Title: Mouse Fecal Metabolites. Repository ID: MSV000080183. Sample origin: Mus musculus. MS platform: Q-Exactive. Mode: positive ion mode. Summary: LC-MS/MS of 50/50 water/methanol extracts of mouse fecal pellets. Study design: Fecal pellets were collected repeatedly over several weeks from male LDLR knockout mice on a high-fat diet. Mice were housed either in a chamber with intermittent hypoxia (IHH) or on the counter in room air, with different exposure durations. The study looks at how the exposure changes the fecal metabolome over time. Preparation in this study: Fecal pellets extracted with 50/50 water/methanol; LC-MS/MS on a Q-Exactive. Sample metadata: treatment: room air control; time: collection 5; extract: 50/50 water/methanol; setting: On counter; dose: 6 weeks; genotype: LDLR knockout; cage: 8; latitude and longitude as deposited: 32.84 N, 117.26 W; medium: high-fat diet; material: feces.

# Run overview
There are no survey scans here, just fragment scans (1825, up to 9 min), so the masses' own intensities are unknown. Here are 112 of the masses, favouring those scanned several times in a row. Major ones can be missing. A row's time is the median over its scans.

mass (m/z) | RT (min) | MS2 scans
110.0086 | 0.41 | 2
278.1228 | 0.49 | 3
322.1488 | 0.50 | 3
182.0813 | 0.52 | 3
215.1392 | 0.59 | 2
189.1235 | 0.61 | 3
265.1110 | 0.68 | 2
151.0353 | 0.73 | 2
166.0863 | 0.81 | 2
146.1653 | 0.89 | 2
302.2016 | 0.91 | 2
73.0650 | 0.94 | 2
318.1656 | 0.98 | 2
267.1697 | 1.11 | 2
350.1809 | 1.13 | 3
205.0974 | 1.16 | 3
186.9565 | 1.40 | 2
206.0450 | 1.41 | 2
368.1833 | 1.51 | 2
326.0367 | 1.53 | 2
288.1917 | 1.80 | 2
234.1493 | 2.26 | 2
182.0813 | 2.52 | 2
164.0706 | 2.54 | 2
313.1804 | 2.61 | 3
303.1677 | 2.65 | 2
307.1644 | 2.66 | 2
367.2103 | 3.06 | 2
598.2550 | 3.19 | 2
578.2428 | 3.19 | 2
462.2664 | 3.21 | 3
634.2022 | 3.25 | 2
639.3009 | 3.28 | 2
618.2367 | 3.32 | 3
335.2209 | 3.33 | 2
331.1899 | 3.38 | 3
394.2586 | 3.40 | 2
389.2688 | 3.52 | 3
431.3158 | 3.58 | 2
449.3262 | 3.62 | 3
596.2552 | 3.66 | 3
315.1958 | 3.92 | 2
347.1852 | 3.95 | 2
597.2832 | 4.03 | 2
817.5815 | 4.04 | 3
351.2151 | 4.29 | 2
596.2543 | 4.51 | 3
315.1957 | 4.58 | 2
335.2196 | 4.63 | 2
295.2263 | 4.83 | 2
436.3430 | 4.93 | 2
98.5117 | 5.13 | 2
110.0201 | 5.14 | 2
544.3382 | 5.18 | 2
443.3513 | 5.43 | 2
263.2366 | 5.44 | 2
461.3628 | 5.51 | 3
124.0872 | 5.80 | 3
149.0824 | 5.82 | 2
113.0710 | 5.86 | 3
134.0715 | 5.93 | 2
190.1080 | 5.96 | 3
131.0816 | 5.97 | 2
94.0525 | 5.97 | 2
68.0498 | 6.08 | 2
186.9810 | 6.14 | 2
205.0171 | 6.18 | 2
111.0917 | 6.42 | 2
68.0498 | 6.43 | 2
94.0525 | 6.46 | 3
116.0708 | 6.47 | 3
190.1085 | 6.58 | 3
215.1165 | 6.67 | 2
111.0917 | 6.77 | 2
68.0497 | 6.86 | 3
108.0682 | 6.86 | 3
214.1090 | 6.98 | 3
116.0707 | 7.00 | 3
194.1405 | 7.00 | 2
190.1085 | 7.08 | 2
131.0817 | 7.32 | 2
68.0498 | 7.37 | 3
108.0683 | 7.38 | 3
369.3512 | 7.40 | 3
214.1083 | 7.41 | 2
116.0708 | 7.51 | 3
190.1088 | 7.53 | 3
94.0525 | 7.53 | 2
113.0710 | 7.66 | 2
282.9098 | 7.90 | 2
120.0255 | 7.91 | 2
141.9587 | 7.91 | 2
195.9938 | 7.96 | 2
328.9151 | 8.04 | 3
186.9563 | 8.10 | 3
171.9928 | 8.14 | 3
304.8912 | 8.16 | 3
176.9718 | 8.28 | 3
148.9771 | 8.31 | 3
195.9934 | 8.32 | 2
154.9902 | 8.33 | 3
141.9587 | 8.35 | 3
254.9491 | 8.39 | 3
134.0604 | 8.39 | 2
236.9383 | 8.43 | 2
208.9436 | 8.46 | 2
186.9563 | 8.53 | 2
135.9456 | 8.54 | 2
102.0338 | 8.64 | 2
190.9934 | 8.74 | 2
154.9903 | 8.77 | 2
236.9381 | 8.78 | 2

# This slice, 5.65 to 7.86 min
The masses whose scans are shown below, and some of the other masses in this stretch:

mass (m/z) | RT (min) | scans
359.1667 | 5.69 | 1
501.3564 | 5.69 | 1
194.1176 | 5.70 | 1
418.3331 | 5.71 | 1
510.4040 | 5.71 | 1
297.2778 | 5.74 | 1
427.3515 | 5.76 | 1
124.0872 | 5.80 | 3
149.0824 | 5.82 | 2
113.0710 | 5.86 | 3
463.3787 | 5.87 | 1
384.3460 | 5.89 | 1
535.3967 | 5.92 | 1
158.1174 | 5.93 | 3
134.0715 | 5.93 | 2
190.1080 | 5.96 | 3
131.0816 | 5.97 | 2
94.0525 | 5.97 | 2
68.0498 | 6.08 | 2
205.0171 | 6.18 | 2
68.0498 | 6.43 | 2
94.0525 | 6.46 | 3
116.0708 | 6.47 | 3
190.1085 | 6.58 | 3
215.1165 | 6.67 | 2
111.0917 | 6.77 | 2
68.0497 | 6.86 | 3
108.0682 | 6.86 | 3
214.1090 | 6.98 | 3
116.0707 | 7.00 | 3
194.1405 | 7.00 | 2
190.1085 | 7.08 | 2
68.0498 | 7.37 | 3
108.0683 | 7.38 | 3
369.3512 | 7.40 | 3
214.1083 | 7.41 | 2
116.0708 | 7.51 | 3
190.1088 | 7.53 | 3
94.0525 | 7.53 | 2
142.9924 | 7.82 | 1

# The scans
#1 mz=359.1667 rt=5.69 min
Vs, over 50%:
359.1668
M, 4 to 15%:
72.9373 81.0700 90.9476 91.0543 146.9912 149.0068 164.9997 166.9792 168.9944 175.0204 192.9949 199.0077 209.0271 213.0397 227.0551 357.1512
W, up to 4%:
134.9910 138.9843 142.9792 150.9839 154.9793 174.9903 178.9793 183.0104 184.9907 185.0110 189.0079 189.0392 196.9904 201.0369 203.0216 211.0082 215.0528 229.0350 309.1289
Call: Reads as iron adduct ion (FeC17H34NOCl+). A better scan would help confirm this. (p = 0.79)

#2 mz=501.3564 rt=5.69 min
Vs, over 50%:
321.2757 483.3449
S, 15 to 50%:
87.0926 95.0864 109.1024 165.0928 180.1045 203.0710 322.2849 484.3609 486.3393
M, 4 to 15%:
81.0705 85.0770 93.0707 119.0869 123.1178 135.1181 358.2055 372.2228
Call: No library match. No confident formula. Neutral losses: H2O to 483.3449. Small ions: 109.1024 C8H13+, 95.0864 C7H11+, 93.0707 C7H9+, 87.0926 C4H11N2+, 85.0770 C4H9N2+.

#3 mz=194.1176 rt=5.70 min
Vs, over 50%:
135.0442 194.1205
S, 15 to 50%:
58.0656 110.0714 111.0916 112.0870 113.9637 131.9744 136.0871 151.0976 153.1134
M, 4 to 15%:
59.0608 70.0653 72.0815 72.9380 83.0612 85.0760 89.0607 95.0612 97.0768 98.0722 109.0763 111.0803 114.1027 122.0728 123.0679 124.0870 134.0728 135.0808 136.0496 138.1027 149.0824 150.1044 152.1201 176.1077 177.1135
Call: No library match. No confident formula. Neutral losses: C3H9N to 135.0442. Small ions: 85.0760 C4H9N2+, 72.0815 C4H10N+, 70.0653 C4H8N+, 59.0608 C2H7N2+, 58.0656 C3H8N+.

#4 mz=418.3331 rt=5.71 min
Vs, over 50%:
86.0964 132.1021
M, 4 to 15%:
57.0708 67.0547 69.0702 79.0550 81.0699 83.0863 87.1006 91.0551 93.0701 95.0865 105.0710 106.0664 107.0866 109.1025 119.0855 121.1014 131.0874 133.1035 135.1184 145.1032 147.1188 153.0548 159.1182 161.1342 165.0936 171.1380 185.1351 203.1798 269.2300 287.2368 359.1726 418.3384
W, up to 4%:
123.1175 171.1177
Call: Ion C26H44NO3+, likely [M+H]+ of C26H43NO3; structure open. (p = 0.94) Likely class: Carboxylic acids and derivatives.

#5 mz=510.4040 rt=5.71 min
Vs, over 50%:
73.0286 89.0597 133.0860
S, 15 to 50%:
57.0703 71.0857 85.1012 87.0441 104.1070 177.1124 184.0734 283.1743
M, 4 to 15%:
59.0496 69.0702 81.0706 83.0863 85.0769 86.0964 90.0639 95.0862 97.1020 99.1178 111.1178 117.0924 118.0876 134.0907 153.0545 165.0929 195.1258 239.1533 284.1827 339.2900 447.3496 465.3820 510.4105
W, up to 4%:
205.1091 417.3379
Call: Tentative composition C26H56NO8+. A better scan would help confirm this. (p = 0.82)

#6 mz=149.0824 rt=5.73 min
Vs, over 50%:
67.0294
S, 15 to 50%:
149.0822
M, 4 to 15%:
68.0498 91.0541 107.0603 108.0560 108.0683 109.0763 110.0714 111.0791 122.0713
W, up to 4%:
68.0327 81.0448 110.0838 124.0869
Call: Ion C7H9N4+, likely [M+H]+ of C7H8N4; structure open. (p = 0.79).
Candidates for C7H8N4 [M+H]+, with the chance of each: (2,6-dimethylpyrimidin-4-yl)cyanamide, Cc1cc(NC#N)nc(C)n1 0.22 | (4,6-Dimethylpyrimidin-2-yl)cyanamide, Cc1cc(C)nc(NC#N)n1 0.14 | 5,7-dimethyl-[1,2,4]triazolo[1,5-a]pyrimidine, Cc1cc(C)n2ncnc2n1 0.10 | other 0.54

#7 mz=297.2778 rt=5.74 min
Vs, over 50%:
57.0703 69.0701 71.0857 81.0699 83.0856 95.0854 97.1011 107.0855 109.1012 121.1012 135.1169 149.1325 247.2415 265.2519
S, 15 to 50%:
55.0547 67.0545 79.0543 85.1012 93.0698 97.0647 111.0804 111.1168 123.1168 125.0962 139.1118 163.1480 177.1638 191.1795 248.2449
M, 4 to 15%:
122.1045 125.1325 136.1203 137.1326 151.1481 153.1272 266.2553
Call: Fragment formulas: 135.1169 C10H15+, 95.0854 C7H11+, 83.0856 C6H11+, 69.0701 C5H9+. A weak lead: FA 18:1 methyl ester, C19H36O2, [M+H]+. (p = 0.65)

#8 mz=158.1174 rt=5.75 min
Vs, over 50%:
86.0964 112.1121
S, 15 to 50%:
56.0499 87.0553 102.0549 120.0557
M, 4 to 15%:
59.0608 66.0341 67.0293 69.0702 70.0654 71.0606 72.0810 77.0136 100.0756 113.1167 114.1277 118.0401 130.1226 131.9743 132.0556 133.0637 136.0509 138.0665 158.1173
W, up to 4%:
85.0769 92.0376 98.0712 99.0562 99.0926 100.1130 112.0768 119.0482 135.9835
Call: Ion C8H16NO2+, likely [M+H]+ of C8H15NO2; structure open. (p = 0.84).
Candidates for C8H15NO2 [M+H]+, with the chance of each: 2-methyl-4-(2-methylpropyl)-1,3-oxazolidin-5-one, CC(C)CC1NC(C)OC1=O 0.19 | other 0.81

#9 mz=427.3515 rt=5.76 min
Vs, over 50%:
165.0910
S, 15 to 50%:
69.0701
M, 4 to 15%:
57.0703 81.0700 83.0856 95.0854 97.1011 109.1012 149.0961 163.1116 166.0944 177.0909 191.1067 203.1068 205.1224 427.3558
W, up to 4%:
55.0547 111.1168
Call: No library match. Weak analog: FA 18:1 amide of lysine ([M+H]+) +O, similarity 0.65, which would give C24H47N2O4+. Tentative formulas, best first: C24H47N2O4+ 0.50. Small ions: 97.1011 C7H13+, 95.0854 C7H11+, 83.0856 C6H11+, 81.0700 C6H9+, 69.0701 C5H9+.

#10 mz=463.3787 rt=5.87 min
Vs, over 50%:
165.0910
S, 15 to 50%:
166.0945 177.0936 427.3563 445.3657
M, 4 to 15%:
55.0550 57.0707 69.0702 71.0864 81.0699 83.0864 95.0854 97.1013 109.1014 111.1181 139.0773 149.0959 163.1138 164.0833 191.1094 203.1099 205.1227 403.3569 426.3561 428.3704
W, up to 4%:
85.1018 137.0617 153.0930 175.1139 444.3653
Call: Fragment formulas: 445.3657 C29H49O3+, 427.3563 C29H47O2+, 205.1227 C13H17O2+, 165.0910 C10H13O2+, 83.0864 C6H11+, 69.0702 C5H9+. Composition C29H51O4+; not identified further. (p = 0.97) Likely class: Prenol lipids.

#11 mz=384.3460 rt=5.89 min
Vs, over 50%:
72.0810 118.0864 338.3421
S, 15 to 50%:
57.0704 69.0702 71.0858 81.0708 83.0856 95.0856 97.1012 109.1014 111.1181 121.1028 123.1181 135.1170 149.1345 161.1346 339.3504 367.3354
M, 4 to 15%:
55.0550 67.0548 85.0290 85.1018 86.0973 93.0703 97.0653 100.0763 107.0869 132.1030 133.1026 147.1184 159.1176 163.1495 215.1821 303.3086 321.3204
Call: Fragment formulas: 338.3421 C22H44NO+, 118.0864 C5H12NO2+, 95.0856 C7H11+, 72.0810 C4H10N+. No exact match. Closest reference: FA 16:1 amide of norvaline ([M+H]+ 354.3003), shifted by +30.0470 (+C2H6). Formula C23H45NO3, [M+H]+. The formula is firmer than the structure.

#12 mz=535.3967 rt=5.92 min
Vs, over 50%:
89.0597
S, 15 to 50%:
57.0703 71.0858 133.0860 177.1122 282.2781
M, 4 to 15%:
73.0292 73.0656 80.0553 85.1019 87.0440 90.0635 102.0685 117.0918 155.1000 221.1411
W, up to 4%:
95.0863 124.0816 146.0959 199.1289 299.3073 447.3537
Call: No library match. No confident formula. Small ions: 89.0597 C4H9O2+, 87.0440 C4H7O2+, 73.0292 C3H5O2+, 71.0858 C5H11+, 57.0703 C4H9+.

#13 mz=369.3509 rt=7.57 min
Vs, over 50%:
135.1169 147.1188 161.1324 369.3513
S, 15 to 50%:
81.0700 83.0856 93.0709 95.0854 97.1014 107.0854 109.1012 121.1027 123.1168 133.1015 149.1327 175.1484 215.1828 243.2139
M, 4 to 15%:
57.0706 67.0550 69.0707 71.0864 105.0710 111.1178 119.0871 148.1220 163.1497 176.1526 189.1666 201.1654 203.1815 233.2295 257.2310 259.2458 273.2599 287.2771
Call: Fragments: 161.1324 C12H17+, 135.1169 C10H15+. Composition C27H45+; not identified further. (p = 1.00). Likely class: Steroids and steroid derivatives.
Candidates, with the chance of each: Cholestan-3-One, CC(C)CCCC(C)C1CCC2C3CCC4CC(=O)CCC4(C)C3CCC12C as [M+H-H2O]+ 0.18 | 5-beta-cholestan-3-beta,6-beta-diol, CC(C)CCCC(C)C1CCC2C3CC(O)C4CC(O)CCC4(C)C3CCC12C as [M+H-2H2O]+ 0.07 | 5beta-cholestane-3alpha,7alpha-diol, CC(C)CCCC(C)C1CCC2C3C(O)CC4CC(O)CCC4(C)C3CCC12C as [M+H-2H2O]+ 0.06 | 5alpha-Hydroxycholesterol, CC(C)CCCC(C)C1CCC2C3CCC4(O)CC(O)CCC4(C)C3CCC12C as [M+H-2H2O]+ 0.06 | CC(C)CCCC(C)C1CCC2C3CCC4CC(O)CC(O)C4(C)C3CCC12C as [M+H-2H2O]+ 0.05 | other 0.58

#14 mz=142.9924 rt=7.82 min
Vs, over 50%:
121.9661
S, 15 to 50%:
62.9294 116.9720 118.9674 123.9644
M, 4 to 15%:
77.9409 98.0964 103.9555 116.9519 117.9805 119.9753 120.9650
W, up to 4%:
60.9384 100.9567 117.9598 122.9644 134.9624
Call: Likely inorganic or metal-containing ion. (p = 0.80)

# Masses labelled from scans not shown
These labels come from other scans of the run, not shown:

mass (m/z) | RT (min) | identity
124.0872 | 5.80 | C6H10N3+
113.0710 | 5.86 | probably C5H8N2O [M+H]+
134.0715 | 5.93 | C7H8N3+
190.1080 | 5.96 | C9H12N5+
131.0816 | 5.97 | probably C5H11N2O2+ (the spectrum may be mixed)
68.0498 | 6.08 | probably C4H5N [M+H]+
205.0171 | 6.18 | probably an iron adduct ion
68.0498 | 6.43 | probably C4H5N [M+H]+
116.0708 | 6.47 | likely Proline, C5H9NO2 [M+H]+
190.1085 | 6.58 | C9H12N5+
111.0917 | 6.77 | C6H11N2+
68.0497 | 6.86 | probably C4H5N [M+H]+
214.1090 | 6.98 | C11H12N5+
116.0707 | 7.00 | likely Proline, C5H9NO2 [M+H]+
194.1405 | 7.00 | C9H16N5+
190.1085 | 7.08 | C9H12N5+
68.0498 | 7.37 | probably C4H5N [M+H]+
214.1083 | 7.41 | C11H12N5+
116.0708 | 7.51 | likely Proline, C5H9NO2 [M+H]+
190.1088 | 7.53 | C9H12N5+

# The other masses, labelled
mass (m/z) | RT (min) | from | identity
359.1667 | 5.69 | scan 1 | probably an iron adduct ion
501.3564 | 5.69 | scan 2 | unassigned
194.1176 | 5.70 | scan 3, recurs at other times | unassigned (perhaps background, or a peak's tail)
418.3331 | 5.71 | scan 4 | probably C26H43NO3 [M+H]+
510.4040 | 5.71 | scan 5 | tentatively C26H56NO8+
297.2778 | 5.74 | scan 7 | tentatively FA 18:1 methyl ester, C19H36O2 [M+H]+
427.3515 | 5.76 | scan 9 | unassigned
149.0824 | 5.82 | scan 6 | probably C7H8N4 [M+H]+
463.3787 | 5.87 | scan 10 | C29H51O4+
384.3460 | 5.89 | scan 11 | probably C23H45NO3 [M+H]+
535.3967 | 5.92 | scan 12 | unassigned
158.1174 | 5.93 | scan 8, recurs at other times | probably C8H15NO2 [M+H]+ (perhaps background, or a peak's tail)
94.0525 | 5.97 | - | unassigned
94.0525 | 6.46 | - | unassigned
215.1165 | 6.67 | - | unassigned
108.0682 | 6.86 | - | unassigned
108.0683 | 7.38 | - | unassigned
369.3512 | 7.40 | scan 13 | C27H45+
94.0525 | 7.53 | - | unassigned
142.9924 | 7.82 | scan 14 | probably an inorganic or metal-containing ion